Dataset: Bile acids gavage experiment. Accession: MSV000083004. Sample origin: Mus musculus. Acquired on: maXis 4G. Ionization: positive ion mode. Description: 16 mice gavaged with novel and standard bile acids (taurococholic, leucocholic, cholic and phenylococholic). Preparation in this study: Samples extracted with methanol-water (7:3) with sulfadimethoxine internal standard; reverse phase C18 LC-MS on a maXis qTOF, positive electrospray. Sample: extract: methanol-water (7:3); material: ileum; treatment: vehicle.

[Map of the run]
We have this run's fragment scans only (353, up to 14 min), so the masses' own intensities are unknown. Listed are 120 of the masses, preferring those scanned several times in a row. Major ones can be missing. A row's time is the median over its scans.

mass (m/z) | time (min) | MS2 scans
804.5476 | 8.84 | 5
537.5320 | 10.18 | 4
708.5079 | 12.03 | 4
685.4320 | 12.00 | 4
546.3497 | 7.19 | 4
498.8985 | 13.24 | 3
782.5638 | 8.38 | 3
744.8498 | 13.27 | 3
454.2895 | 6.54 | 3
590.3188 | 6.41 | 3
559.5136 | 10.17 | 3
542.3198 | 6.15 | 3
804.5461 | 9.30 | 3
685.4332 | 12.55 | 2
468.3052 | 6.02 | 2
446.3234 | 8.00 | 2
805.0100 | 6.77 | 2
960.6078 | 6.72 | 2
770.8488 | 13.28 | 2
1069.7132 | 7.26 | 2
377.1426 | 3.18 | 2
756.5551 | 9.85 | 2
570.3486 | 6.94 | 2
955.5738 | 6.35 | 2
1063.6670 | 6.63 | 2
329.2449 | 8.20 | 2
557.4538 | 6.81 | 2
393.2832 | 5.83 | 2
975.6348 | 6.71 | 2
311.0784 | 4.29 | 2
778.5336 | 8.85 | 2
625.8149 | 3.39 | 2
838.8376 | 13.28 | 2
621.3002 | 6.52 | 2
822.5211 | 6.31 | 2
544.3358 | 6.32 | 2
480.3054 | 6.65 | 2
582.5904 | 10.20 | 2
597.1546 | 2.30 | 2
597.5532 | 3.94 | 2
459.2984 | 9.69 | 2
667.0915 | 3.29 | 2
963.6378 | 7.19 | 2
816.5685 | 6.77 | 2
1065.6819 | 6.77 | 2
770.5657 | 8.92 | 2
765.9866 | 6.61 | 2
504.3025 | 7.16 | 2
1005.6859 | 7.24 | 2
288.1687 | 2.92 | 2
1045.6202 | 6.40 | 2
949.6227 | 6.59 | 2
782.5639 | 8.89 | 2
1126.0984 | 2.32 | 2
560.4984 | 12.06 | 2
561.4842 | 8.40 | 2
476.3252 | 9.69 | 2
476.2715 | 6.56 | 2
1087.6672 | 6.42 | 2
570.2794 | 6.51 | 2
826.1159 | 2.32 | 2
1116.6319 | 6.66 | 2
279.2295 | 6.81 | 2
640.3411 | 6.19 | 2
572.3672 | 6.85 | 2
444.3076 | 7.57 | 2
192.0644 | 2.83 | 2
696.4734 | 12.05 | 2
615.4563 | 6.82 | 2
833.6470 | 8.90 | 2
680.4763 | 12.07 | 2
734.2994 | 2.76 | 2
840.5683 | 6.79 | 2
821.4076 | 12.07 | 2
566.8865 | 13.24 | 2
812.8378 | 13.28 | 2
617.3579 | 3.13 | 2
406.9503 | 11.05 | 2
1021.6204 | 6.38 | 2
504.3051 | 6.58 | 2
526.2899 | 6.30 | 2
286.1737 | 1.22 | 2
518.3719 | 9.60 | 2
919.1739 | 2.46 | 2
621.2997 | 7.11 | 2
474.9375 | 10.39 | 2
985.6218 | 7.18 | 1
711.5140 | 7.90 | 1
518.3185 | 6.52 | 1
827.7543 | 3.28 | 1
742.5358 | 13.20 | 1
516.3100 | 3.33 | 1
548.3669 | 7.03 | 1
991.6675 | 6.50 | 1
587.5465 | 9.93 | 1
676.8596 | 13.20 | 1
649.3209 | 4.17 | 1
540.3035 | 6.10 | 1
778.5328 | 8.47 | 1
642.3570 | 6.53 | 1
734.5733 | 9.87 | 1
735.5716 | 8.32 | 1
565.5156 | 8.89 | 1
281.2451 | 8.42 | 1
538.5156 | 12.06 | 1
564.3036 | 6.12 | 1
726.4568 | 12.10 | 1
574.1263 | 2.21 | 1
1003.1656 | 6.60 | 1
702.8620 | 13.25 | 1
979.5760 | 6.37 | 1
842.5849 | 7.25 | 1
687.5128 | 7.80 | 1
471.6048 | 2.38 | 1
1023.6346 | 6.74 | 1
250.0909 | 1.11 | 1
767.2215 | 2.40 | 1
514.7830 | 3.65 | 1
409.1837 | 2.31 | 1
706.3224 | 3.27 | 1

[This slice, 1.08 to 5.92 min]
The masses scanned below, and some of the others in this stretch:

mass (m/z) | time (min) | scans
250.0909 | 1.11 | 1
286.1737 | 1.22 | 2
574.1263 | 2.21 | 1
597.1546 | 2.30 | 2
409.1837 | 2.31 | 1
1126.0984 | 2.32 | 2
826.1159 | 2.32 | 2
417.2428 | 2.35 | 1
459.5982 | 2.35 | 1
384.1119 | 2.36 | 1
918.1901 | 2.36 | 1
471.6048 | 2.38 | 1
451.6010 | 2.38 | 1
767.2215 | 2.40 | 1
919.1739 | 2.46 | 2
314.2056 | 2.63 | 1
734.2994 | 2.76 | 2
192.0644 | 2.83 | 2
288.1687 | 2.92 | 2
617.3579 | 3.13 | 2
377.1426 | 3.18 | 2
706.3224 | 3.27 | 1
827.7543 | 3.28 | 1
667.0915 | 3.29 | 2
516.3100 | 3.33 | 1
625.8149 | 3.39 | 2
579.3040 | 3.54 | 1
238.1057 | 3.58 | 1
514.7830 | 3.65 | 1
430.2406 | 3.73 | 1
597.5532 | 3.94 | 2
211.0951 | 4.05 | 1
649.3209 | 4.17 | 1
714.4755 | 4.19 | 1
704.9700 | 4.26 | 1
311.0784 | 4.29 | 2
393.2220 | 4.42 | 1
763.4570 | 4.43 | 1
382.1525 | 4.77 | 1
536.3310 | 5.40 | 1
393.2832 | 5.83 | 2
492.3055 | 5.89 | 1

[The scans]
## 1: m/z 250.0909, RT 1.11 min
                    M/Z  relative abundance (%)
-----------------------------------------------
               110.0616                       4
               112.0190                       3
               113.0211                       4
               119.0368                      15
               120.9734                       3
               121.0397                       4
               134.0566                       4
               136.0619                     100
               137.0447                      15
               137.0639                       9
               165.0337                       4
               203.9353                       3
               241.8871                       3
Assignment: Ion C10H12N5O3+, likely [M+H]+ of C10H11N5O3; structure open. A better scan would help confirm this. Confidence 0.76.
Peak formulas, by exact mass: 119.0368 C7H5NO+•; 136.0619 C5H6N5+
Candidates for C10H11N5O3 [M+H]+, with the chance of each: Nc1ncnc2c1ncn2C1OC(CO)C=C1O, p=0.08; Nc1ncnc2c1ncn2C1C=C(O)C(CO)O1 (in silico), p=0.05; Nc1ncnc2c1ncn2C1OC(CO)C2OC21, p=0.03; other, p=0.84

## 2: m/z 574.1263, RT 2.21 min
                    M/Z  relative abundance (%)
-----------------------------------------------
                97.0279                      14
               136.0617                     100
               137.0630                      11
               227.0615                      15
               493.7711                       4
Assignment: Ion C19H25N7O12P+, likely [M+H]+ of C19H24N7O12P; structure open. Confidence 0.96.
Peak formulas, by exact mass: 97.0279 C5H5O2+; 136.0617 C5H6N5+
Candidates for C19H24N7O12P [M+H]+, with the chance of each: Nc1ncnc2c1ncn2C1OC(CO)C(OP(=O)(O)OCC2OC(n3ccc(=O)[nH]c3=O)C(O)C2O)C1O, p=0.25; Uridylyladenosine, Nc1ncnc2c1ncn2C1OC(COP(=O)(O)OC2C(CO)OC(n3ccc(=O)[nH]c3=O)C2O)C(O)C1O, p=0.17; other, p=0.58

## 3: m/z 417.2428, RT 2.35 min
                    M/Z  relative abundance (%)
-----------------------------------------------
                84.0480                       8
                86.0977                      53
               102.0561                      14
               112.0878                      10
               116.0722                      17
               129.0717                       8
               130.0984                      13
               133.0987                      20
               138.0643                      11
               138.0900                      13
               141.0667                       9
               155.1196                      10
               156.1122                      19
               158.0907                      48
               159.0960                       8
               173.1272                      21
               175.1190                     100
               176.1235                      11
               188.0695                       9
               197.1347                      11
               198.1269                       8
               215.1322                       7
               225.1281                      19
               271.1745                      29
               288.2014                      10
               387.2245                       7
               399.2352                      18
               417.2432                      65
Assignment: Precursor loses H2O to 399.2352. No formula scored well. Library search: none.

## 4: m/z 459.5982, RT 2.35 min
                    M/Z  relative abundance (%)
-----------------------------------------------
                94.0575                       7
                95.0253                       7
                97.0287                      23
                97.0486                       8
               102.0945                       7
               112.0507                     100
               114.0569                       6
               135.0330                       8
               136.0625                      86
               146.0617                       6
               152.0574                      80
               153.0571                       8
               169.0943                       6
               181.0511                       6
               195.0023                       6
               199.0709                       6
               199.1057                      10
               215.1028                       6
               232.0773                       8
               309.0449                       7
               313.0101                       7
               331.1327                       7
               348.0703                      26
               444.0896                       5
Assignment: Small ions: 112.0507 C4H6N3O+, 97.0287 C5H5O2+. No formula scored well. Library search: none.

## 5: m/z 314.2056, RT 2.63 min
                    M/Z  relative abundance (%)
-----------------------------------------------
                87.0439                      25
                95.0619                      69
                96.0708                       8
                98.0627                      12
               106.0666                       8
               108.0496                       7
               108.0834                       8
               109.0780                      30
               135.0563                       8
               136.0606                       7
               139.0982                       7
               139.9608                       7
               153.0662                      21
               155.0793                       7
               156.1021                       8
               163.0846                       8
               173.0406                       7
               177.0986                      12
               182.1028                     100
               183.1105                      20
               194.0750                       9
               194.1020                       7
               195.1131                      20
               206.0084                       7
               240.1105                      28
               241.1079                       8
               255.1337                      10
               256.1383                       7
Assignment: Precursor loses C3H9N to 255.1337. Small ions: 156.1021 C8H14NO2+, 87.0439 C4H7O2+. No formula scored well. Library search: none.

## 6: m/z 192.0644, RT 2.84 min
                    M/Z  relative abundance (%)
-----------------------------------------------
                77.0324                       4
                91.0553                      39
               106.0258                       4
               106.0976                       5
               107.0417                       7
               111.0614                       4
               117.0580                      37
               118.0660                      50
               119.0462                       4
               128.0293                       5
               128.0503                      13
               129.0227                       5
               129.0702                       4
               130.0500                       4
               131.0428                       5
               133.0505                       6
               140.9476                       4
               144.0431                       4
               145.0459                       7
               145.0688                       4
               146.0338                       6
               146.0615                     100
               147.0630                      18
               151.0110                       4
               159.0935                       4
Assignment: The ion is C10H10NO3+. A better scan would help confirm this.

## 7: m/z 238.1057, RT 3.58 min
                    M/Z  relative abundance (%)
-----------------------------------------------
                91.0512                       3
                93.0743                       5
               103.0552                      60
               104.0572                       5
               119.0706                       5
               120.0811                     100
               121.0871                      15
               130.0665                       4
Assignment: Ion C12H16NO4+, likely [M+H]+ of C12H15NO4; structure open. A better scan would help confirm this. Confidence 0.87.
Peak formulas, by exact mass: 103.0552 C8H7+; 119.0706 C5H11O3+; 120.0811 C8H10N+

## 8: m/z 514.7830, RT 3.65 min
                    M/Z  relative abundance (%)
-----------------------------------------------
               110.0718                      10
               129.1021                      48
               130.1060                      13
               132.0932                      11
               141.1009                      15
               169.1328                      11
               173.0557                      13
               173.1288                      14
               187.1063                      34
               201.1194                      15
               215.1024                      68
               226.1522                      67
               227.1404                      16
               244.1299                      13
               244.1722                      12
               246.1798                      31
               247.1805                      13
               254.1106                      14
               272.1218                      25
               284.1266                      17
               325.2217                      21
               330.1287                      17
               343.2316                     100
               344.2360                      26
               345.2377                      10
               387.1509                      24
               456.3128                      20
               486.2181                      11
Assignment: Small ions: 173.1288 C8H17N2O2+, 173.0557 C6H9N2O4+. No formula scored well. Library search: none.

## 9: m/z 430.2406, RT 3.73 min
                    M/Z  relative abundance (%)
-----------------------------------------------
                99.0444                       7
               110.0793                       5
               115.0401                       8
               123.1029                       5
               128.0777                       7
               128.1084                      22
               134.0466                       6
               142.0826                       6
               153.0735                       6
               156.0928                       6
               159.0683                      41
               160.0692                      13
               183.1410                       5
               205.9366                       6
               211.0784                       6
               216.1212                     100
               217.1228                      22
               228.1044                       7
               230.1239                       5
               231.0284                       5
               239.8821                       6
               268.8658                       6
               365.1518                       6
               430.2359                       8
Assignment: Ion formula probably C22H32N5O4+. A better scan would help confirm this. Confidence 0.69.
Peak formulas, by exact mass: 99.0444 C5H7O2+; 134.0466 C5H4N5+; 159.0683 C10H9NO+•; 230.1239 C8H16N5O3+

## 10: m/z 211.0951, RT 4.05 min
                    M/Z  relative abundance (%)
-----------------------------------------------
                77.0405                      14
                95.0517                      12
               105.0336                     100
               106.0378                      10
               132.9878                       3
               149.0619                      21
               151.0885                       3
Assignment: [M+H]+ of C11H14O4, probably 2-(2-Hydroxyethoxy)ethyl benzoate, O=C(OCCOCCO)c1ccccc1. Confidence 0.71. Class: Benzene and substituted derivatives. A better scan would help confirm this.
Peak formulas, by exact mass: 105.0336 C7H5O+ benzoyl
Candidates for C11H14O4 [M+H]+, with the chance of each: 2-(2-Hydroxyethoxy)ethyl benzoate, O=C(OCCOCCO)c1ccccc1, p=0.71; other, p=0.29

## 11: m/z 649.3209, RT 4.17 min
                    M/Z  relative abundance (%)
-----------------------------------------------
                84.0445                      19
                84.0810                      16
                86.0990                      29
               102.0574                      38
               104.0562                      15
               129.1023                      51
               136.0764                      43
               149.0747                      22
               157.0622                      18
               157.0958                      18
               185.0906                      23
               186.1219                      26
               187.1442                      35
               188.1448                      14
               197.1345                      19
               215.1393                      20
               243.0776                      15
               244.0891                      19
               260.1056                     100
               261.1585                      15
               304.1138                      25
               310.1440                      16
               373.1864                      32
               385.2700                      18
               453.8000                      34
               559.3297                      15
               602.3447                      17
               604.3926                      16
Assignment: Small ions: 136.0764 C8H10NO+, 129.1023 C6H13N2O+, 84.0810 C5H10N+, 84.0445 C4H6NO+. No formula scored well. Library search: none.

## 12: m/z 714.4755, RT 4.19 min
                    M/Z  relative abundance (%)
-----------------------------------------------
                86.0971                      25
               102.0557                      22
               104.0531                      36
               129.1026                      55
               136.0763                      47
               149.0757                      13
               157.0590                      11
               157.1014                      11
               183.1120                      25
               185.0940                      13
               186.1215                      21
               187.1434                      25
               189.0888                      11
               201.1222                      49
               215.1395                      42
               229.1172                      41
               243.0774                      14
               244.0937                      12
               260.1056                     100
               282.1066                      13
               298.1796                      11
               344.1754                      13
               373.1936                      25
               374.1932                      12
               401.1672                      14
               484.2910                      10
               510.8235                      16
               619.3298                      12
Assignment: Small ions: 157.1014 C12H13+, 136.0763 C8H10NO+, 129.1026 C6H13N2O+, 102.0557 C4H8NO2+, 86.0971 C5H12N+. No formula scored well. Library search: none.

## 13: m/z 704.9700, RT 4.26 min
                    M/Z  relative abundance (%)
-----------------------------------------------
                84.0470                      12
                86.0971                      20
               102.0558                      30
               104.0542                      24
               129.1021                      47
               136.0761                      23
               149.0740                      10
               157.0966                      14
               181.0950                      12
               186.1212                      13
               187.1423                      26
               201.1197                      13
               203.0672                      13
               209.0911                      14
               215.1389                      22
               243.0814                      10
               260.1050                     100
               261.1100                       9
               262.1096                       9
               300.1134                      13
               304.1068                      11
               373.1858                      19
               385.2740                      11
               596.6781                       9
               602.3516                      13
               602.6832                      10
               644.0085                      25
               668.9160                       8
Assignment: Small ions: 136.0761 C8H10NO+, 102.0558 C4H8NO2+, 86.0971 C5H12N+. No formula scored well. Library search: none.

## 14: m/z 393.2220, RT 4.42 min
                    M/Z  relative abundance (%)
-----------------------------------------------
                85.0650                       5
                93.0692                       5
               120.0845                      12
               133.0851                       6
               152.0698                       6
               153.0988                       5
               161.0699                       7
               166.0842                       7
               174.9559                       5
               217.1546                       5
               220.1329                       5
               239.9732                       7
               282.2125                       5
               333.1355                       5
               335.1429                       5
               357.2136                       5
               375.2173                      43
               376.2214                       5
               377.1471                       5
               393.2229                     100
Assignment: Ion formula probably C20H34NaO6+.

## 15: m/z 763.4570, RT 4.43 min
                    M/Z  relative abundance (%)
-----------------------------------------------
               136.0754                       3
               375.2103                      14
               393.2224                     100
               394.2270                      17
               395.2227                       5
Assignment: Ion formula probably C40H68NaO12+. A better scan would help confirm this. Confidence 0.75.
Peak formulas, by exact mass: 393.2224 C29H29O+; 395.2227 C25H31O4+

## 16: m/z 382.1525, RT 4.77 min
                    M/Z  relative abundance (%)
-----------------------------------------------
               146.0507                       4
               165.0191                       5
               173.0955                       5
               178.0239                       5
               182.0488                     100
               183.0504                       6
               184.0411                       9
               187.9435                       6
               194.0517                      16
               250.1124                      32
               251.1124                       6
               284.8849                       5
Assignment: [M+H]+ of C16H23N5O4S, probably CSc1nc(NCC=C(C)C)c2ncn(C3OC(CO)C(O)C3O)c2n1. Confidence 0.72. Class: Purine nucleosides.
Peak formulas, by exact mass: 165.0191 C8H5O4+; 173.0955 C12H13O+; 178.0239 C7H4N3O3+; 194.0517 C9H10N2OS+•; 250.1124 C11H16N5S+ (*n1cnc2c(NCC=C(C)C)nc(SC)nc21)
Candidates for C16H23N5O4S [M+H]+, with the chance of each: CSc1nc(NCC=C(C)C)c2ncn(C3OC(CO)C(O)C3O)c2n1, p=0.72; other, p=0.28

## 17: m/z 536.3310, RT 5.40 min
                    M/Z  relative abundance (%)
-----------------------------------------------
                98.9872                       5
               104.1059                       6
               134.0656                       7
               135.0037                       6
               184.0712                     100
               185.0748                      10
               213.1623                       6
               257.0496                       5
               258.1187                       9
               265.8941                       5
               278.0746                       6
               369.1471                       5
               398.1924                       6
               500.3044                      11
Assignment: The ion is C26H51NO8P+. A better scan would help confirm this.

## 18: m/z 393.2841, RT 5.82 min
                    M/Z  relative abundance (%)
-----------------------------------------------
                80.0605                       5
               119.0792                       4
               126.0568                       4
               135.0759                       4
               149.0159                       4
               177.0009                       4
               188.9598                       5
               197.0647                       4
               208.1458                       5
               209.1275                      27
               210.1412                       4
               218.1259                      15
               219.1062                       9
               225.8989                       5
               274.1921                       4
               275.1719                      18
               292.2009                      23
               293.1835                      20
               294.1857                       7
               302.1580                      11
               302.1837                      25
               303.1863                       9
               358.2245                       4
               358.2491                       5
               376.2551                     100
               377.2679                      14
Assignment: Ion formula probably C21H37N4O3+. Another ion of the same compound would help confirm this.

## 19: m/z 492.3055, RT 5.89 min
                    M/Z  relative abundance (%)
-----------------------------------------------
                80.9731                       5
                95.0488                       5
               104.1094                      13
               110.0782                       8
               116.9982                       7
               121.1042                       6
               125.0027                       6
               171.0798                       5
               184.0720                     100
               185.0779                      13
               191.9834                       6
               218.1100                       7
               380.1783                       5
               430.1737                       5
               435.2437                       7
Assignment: The ion is C24H47NO7P+. A better scan would help confirm this.

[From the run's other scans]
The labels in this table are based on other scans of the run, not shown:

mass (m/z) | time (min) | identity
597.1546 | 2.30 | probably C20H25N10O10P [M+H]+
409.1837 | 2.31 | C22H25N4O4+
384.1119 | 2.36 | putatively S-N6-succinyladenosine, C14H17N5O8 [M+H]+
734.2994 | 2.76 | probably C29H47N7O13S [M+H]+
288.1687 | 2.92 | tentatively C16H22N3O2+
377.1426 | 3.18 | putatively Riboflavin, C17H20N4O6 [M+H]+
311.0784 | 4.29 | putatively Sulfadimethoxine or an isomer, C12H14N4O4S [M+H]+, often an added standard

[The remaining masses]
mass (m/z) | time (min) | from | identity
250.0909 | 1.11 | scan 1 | probably C10H11N5O3 [M+H]+
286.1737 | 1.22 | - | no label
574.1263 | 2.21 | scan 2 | probably C19H24N7O12P [M+H]+
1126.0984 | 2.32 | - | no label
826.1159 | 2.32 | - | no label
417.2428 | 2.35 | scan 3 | no label
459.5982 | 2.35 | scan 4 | no label
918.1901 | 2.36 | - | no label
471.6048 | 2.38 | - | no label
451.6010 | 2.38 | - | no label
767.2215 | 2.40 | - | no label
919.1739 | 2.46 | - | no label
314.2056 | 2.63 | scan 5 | no label
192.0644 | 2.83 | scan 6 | probably C10H10NO3+
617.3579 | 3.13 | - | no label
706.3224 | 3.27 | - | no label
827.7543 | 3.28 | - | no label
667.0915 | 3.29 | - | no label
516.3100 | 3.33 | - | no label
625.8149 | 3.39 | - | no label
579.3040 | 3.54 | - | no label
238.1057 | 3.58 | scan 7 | probably C12H15NO4 [M+H]+
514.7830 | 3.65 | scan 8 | no label
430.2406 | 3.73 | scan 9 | tentatively C22H32N5O4+
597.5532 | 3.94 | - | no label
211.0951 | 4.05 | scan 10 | likely 2-(2-Hydroxyethoxy)ethyl benzoate, C11H14O4 [M+H]+, usually a lab contaminant
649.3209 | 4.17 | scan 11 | no label
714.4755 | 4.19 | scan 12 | no label
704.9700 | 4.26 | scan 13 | no label
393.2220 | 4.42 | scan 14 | tentatively C20H34NaO6+
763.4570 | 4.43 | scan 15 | tentatively C40H68NaO12+
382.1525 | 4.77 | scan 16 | likely CSc1nc(NCC=C(C)C)c2ncn(C3OC(CO)C(O)C3O)c2n1, C16H23N5O4S [M+H]+
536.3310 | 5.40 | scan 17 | probably C26H51NO8P+
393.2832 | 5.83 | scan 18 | tentatively C21H37N4O3+
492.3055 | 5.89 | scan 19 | probably C24H47NO7P+